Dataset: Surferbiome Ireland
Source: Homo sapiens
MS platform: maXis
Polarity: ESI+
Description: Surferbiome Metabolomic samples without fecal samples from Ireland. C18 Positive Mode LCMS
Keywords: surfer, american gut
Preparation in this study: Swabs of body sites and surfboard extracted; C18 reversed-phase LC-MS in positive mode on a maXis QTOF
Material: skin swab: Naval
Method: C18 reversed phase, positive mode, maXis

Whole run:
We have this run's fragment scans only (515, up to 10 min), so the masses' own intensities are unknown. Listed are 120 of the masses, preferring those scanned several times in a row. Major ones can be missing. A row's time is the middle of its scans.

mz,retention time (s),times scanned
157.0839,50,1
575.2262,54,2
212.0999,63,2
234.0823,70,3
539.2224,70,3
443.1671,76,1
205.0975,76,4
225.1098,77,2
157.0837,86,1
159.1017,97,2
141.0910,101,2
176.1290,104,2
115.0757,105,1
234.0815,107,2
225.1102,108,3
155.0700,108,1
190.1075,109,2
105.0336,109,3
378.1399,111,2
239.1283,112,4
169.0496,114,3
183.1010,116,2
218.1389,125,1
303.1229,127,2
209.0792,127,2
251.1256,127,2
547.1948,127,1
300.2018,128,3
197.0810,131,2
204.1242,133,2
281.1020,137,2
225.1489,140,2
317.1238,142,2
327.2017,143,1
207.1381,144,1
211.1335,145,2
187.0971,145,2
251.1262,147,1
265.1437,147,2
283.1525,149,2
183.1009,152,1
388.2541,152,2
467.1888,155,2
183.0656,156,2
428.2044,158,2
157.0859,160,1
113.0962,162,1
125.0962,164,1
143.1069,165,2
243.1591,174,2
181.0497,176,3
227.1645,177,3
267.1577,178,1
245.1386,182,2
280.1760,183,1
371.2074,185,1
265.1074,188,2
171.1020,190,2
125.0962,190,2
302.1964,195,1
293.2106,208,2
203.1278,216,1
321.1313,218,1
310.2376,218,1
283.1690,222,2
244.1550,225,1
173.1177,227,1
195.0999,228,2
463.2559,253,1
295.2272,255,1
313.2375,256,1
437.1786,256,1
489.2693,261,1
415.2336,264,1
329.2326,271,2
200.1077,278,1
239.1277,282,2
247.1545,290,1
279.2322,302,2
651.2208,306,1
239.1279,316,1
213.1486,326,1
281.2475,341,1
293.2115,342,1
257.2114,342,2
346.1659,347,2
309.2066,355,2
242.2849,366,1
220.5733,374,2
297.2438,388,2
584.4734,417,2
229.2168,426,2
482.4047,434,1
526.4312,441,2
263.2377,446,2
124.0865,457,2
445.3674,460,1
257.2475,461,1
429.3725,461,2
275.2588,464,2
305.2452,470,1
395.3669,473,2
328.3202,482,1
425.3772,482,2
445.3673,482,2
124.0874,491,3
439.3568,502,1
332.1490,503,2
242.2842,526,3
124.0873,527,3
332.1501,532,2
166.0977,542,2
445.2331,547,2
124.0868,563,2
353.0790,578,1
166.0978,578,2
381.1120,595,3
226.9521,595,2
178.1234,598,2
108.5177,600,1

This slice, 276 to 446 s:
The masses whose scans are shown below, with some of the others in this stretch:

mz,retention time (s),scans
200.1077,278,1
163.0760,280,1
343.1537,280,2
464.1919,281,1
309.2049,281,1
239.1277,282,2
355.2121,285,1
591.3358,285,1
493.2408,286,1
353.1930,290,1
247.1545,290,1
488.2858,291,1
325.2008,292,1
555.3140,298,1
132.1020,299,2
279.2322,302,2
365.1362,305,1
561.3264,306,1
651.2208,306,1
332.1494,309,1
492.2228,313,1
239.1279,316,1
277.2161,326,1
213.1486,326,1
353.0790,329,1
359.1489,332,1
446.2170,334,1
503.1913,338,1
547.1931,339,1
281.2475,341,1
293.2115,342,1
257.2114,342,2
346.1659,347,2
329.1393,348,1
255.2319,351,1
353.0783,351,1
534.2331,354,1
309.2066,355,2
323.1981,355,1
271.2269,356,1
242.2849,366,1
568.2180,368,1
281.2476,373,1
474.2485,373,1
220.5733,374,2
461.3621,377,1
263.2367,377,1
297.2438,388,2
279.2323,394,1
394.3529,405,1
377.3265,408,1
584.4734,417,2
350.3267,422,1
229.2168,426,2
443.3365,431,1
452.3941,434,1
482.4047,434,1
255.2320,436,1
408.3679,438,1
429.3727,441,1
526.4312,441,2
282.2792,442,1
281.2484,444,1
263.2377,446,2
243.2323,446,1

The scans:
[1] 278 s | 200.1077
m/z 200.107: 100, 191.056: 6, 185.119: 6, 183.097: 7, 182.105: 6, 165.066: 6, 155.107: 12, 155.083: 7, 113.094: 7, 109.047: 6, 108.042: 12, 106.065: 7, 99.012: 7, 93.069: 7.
Best ion formula, uncertain: C13H14NO+. This scan alone may not settle the call.

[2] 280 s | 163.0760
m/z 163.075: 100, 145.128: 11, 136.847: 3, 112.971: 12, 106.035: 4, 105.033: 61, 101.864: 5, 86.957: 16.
Composition C10H11O2+; not identified further. Possibly formed in the source.
Peak assignments:
  163.075: precursor
  105.033: C7H5O+

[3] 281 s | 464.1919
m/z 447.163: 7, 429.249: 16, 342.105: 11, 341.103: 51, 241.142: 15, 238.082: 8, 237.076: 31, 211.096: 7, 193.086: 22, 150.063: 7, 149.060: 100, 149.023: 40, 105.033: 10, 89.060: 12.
Likely formula C23H26O9 ([M+NH4]+, ion C23H30NO9+). This scan alone may not settle the call.
Peak assignments:
  447.163: C23H27O9+
  241.142: C13H21O4+
  237.076: C12H13O5+
  211.096: C11H15O4+
  193.086: C11H13O3+
  149.060: C9H9O2+
  149.023: C8H5O3+
  105.033: C7H5O+
  89.060: C4H9O2+
Candidates for C23H26O9 [M+NH4]+, with the chance of each:
  O=C(OCCOCCOC(=O)c1ccccc1C(=O)OCCOCCO)c1ccccc1 (in silico), p=0.20
  not listed, p=0.80

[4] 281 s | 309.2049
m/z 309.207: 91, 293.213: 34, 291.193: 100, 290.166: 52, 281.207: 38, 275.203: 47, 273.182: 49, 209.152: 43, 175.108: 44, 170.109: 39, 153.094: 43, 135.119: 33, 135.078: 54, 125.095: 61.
Best ion formula, uncertain: C18H29O4+. This scan alone may not settle the call. Much of the strong signal is not assigned to this ion.

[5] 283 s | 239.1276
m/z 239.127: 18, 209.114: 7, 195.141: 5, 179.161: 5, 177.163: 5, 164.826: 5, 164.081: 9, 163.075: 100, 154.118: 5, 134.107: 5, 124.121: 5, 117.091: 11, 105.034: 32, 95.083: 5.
Likely formula C13H18O4 ([M+H]+, ion C13H19O4+). This scan alone may not settle the call.
Peak assignments:
  239.127: precursor
  163.075: C10H11O2+
  117.091: C6H13O2+
  105.034: C7H5O+
Candidates for C13H18O4 [M+H]+, with the chance of each:
  1-(2-hydroxypropoxy)propan-2-yl benzoate, CC(O)COCC(C)OC(=O)c1ccccc1, p=0.35
  1-(1-hydroxypropan-2-yloxy)propan-2-yl benzoate, CC(CO)OCC(C)OC(=O)c1ccccc1, p=0.07
  not listed, p=0.58

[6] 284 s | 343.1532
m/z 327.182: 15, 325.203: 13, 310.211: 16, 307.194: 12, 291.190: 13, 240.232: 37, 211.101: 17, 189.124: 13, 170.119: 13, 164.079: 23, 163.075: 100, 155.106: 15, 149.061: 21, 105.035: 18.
Composition C20H23O5+; not identified further. This scan alone may not settle the call. Much of the strong signal is not assigned to this ion.

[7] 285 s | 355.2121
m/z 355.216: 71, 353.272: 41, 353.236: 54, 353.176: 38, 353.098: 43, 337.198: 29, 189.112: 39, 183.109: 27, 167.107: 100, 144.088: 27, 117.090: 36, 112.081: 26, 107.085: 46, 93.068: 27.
By mass alone: 107.085 C8H11+.

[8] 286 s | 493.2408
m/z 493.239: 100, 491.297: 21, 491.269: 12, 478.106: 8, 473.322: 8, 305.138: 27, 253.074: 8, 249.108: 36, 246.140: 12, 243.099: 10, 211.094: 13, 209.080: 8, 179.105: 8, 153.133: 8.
Unknown.

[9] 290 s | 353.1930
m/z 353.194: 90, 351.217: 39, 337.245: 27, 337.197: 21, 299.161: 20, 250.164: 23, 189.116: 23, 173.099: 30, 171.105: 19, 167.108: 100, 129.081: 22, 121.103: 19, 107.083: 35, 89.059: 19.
Best ion formula, uncertain: C17H30NaO6+. This ion alone may not settle the call.

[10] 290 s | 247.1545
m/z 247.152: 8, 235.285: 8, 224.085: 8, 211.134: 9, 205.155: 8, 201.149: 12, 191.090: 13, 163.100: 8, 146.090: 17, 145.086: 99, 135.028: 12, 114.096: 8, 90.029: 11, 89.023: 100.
Best ion formula, uncertain: C12H23O5+. This scan alone may not settle the call.
Peak assignments:
  247.152: precursor
  211.134: C12H19O3+
  201.149: C11H21O3+
  145.086: C7H13O3+
  89.023: C3H5O3+
Candidates for C12H22O5 [M+H]+, with the chance of each:
  butyl 2-(2-butoxy-2-oxoethoxy)acetate, CCCCOC(=O)COCC(=O)OCCCC, p=0.09
  dibutyl (s)-malate, CCCCOC(=O)CC(O)C(=O)OCCCC, p=0.07
  not listed, p=0.84

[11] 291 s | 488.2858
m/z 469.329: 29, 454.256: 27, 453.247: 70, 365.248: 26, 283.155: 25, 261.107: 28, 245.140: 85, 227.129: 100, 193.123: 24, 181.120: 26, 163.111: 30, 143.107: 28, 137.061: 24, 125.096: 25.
Losses from the precursor: H2O + NH3 to 453.247. By mass alone: 137.061 C8H9O2+, 125.096 C8H13O+.

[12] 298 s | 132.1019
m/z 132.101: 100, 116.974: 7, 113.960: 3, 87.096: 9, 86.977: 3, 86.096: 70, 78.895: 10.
Tentatively Leucine, CC(C)CC(N)C(=O)O or a related isomer (C6H13NO2, [M+H]+). Class: Carboxylic acids and derivatives.
Peak assignments:
  132.101: precursor
  86.096: C5H12N+

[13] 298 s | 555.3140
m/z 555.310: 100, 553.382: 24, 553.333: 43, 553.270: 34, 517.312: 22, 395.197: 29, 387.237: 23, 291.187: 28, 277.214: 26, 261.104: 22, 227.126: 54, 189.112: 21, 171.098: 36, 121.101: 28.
Best ion formula, uncertain: C27H48NaO10+. This ion alone may not settle the call.

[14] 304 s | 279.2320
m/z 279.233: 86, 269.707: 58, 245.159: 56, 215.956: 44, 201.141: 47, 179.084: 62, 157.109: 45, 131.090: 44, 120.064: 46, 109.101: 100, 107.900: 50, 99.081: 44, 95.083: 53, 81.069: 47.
Composition C18H31O2+; not identified further. Much of the strong signal is not assigned to this ion.

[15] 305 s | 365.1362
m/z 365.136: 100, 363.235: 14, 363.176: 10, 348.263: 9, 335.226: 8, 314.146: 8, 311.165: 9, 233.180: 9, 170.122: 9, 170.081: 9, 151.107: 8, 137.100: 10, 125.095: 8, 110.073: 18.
Best ion formula, uncertain: C20H22NaO5+. This ion alone may not settle the call.

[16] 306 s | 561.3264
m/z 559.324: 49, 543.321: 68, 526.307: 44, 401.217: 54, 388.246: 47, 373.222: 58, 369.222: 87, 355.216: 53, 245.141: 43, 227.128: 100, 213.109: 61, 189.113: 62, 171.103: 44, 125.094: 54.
Best ion formula, uncertain: C28H49O11+. This scan alone may not settle the call.

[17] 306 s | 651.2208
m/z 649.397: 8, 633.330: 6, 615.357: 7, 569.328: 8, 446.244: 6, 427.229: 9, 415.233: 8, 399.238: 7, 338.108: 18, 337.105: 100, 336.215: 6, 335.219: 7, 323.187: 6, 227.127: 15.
Best ion formula, uncertain: C36H36NaO10+.
Peak assignments:
  427.229: C29H31O3+
  323.187: C18H27O5+
  227.127: C12H19O4+

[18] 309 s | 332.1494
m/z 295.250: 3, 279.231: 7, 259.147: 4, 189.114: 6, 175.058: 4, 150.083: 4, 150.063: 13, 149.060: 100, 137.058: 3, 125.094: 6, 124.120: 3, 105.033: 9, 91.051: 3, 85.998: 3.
Best ion formula, uncertain: C18H22NO5+.
Peak assignments:
  149.060: C9H9O2+
  105.033: C7H5O+

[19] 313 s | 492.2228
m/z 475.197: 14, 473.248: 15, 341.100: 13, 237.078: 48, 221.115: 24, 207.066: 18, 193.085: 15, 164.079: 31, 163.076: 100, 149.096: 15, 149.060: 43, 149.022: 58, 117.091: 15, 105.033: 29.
Best ion formula, uncertain: C25H34NO9+. This scan alone may not settle the call.
Peak assignments:
  475.197: C25H31O9+
  237.078: C15H11NO2+•
  207.066: C11H11O4+
  193.085: C11H13O3+
  163.076: C10H11O2+
  149.096: C10H13O+
  149.060: C9H9O2+
  117.091: C6H13O2+
  105.033: C7H5O+

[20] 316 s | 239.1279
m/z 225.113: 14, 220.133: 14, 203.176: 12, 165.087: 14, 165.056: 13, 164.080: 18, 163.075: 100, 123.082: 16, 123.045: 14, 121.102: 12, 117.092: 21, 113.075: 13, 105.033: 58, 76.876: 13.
Likely formula C13H18O4 ([M+H]+, ion C13H19O4+).
Peak assignments:
  225.113: C12H17O4+
  165.056: C9H9O3+
  163.075: C10H11O2+
  123.045: C7H7O2+
  121.102: C9H13+
  117.092: C6H13O2+
  105.033: C7H5O+
Candidates for C13H18O4 [M+H]+, with the chance of each:
  1-(2-hydroxypropoxy)propan-2-yl benzoate, CC(O)COCC(C)OC(=O)c1ccccc1, p=0.38
  1-(1-hydroxypropan-2-yloxy)propan-2-yl benzoate, CC(CO)OCC(C)OC(=O)c1ccccc1, p=0.09
  not listed, p=0.53

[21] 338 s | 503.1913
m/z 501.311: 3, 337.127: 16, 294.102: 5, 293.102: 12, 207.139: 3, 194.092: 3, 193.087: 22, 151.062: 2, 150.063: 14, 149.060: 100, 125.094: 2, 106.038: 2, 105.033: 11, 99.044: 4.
Likely formula C26H30O10 ([M+H]+, ion C26H31O10+). Class: Benzene and substituted derivatives.
Peak assignments:
  337.127: C17H21O7+
  293.102: C15H17O6+
  193.087: C11H13O3+
  149.060: C9H9O2+
  105.033: C7H5O+
Candidates for C26H30O10 [M+H]+, with the chance of each:
  O=C(CCC(=O)OCCOCCOC(=O)c1ccccc1)OCCOCCOC(=O)c1ccccc1 (in silico), p=0.22
  not listed, p=0.78

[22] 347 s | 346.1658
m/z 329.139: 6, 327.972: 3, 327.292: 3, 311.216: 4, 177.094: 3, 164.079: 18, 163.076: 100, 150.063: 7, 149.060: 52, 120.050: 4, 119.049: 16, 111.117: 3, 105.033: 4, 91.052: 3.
Likely formula C19H20O5 ([M+NH4]+, ion C19H24NO5+).
Peak assignments:
  329.139: C19H21O5+
  163.076: C10H11O2+
  149.060: C9H9O2+
  119.049: C8H7O+
Candidates for C19H20O5 [M+NH4]+, with the chance of each:
  2-(2-benzoyloxyethoxy)ethyl 4-methylbenzoate, Cc1ccc(C(=O)OCCOCCOC(=O)c2ccccc2)cc1, p=0.39
  Cc1cccc(C(=O)OCCOCCOC(=O)c2ccccc2)c1 (in silico), p=0.04
  not listed, p=0.57

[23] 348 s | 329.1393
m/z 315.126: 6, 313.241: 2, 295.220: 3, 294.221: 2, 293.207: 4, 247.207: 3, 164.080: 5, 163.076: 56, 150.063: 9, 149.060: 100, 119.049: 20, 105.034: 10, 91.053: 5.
Elutes with scan 22, and the two masses fit one molecule, C19H20O5, as [M+NH4]+ there and [M+H]+ here. [M+H]+ of C19H20O5; best candidate, uncertain: 2-(2-benzoyloxyethoxy)ethyl 4-methylbenzoate, Cc1ccc(C(=O)OCCOCCOC(=O)c2ccccc2)cc1.
Peak assignments:
  163.076: C10H11O2+
  149.060: C9H9O2+
  119.049: C8H7O+
  105.034: C7H5O+
Candidates for C19H20O5 [M+H]+, with the chance of each:
  2-(2-benzoyloxyethoxy)ethyl 4-methylbenzoate, Cc1ccc(C(=O)OCCOCCOC(=O)c2ccccc2)cc1, p=0.59
  not listed, p=0.41

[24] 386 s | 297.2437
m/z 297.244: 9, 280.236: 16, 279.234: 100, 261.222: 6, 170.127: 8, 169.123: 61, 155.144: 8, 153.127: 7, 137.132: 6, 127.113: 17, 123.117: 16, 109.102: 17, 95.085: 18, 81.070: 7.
Composition C18H33O3+; not identified further.
Peak assignments:
  297.244: precursor
  279.234: C18H31O2+
  261.222: C18H29O+
  169.123: C10H17O2+
  153.127: C10H17O+
  137.132: C10H17+
  123.117: C9H15+
  109.102: C8H13+
  95.085: C7H11+
  81.070: C6H9+

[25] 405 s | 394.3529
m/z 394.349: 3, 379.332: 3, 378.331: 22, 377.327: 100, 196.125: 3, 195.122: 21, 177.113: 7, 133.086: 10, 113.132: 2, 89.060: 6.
Likely formula C21H44O5 ([M+NH4]+, ion C21H48NO5+). Class: Organooxygen compounds.
Peak assignments:
  394.349: precursor
  377.327: C21H45O5+
  195.122: C8H19O5+
Candidates for C21H44O5 [M+NH4]+, with the chance of each:
  2-[2-[2-(2-tridecoxyethoxy)ethoxy]ethoxy]ethanol, CCCCCCCCCCCCCOCCOCCOCCOCCO, p=0.25
  2-[2-[2-[2-(11-methyldodecoxy)ethoxy]ethoxy]ethoxy]ethanol, CC(C)CCCCCCCCCCOCCOCCOCCOCCO, p=0.03
  not listed, p=0.72

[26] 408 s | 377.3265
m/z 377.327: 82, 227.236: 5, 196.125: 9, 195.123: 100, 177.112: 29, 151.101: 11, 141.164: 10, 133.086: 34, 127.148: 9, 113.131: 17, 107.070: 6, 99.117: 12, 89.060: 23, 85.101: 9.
Elutes with scan 25, and together they fit one molecule, C21H44O5, as [M+NH4]+ there and [M+H]+ here. So this ion is probably C21H45O5+.
Peak assignments:
  377.327: precursor
  227.236: C15H31O+
  195.123: C8H19O5+
  141.164: C10H21+
  127.148: C9H19+
  107.070: C4H11O3+
  99.117: C7H15+
  85.101: C6H13+
Candidates for C21H44O5 [M+H]+, with the chance of each:
  2-[2-[2-(2-tridecoxyethoxy)ethoxy]ethoxy]ethanol, CCCCCCCCCCCCCOCCOCCOCCOCCO, p=0.43
  2-[2-[2-[2-(11-methyldodecoxy)ethoxy]ethoxy]ethoxy]ethanol, CC(C)CCCCCCCCCCOCCOCCOCCOCCO, p=0.05
  not listed, p=0.52

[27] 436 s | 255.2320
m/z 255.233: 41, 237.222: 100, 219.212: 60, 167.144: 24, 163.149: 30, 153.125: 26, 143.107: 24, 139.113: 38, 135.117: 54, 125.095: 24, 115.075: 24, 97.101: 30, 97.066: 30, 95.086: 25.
Composition C16H31O2+; not identified further.
Peak assignments:
  255.233: precursor
  237.222: C16H29O+
  219.212: C16H27+
  167.144: C11H19O+
  143.107: C8H15O2+
  139.113: C9H15O+
  135.117: C10H15+
  125.095: C8H13O+
  115.075: C6H11O2+
  97.101: C7H13+
  97.066: C6H9O+
  95.086: C7H11+

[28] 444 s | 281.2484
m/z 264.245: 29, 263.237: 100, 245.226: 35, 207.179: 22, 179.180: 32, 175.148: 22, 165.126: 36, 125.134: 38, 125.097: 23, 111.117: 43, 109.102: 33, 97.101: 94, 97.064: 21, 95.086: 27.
Composition C18H33O2+; not identified further. Class: Fatty Acyls. Possibly formed in the source.
Peak assignments:
  263.237: C18H31O+
  245.226: C18H29+
  179.180: C13H23+
  165.126: C11H17O+
  125.097: C8H13O+
  111.117: C8H15+
  109.102: C8H13+
  97.101: C7H13+
  97.064: C6H9O+
  95.086: C7H11+

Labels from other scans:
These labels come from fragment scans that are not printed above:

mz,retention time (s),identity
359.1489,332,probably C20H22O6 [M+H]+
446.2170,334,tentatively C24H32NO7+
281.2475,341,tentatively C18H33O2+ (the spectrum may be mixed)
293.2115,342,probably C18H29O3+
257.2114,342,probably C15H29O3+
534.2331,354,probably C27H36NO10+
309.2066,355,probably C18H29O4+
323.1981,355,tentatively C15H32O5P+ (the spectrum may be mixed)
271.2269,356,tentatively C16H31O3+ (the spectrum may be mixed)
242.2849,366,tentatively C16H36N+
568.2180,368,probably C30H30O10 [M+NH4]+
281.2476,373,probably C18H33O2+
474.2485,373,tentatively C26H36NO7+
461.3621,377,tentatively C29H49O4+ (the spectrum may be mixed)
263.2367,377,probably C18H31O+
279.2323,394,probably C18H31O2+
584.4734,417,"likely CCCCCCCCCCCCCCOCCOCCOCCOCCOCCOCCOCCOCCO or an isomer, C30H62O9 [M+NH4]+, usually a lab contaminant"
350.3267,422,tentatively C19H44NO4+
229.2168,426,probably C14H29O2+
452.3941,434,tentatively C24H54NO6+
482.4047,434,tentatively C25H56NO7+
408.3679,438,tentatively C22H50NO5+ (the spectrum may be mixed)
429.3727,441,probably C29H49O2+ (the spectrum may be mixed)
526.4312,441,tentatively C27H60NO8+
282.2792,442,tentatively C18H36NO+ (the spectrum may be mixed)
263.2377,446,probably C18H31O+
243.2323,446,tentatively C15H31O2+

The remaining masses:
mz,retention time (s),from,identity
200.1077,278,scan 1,tentatively C13H14NO+
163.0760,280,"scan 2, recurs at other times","C10H11O2+ (perhaps background, or a peak's tail)"
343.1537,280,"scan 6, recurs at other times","probably C20H23O5+ (the spectrum may be mixed) (perhaps background, or a peak's tail)"
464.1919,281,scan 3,probably C23H26O9 [M+NH4]+
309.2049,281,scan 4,tentatively C18H29O4+ (the spectrum may be mixed)
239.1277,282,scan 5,probably C13H18O4 [M+H]+
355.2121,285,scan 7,unknown
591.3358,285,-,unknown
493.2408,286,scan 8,unknown
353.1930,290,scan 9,tentatively C17H30NaO6+
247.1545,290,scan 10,tentatively C12H23O5+
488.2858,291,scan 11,unknown
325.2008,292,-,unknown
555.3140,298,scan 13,tentatively C27H48NaO10+
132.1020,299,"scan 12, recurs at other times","tentatively Leucine or an isomer, C6H13NO2 [M+H]+ (perhaps background, or a peak's tail)"
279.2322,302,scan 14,probably C18H31O2+ (the spectrum may be mixed)
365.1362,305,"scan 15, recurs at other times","tentatively C20H22NaO5+ (perhaps background, or a peak's tail)"
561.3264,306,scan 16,tentatively C28H49O11+
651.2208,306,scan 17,tentatively C36H36NaO10+
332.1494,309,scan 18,tentatively C18H22NO5+
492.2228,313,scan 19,tentatively C25H34NO9+
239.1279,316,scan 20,probably C13H18O4 [M+H]+
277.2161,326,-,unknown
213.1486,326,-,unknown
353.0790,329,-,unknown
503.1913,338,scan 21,probably C26H30O10 [M+H]+
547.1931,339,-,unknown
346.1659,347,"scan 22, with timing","probably [M+NH4]+ of the molecule that gives 329.1393 (tentatively 2-(2-benzoyloxyethoxy)ethyl 4-methylbenzoate), usually a lab contaminant"
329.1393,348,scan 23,"tentatively 2-(2-benzoyloxyethoxy)ethyl 4-methylbenzoate, C19H20O5 [M+H]+, usually a lab contaminant"
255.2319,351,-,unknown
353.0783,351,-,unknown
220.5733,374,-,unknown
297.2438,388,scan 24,C18H33O3+
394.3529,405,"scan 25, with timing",probably [M+NH4]+ of the molecule that gives 377.3265 (C21H44O5)
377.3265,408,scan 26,probably C21H44O5 [M+H]+
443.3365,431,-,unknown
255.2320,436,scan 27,C16H31O2+
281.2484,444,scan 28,C18H33O2+

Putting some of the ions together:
- At 348 s, 2 masses probably come from one molecule, tentatively 2-(2-benzoyloxyethoxy)ethyl 4-methylbenzoate (C19H20O5), usually a lab contaminant: 329.1393 [M+H]+ and 346.1659 [M+NH4]+.
- At 408 s, 2 masses probably come from one molecule, C21H44O5: 377.3265 [M+H]+ and 394.3529 [M+NH4]+.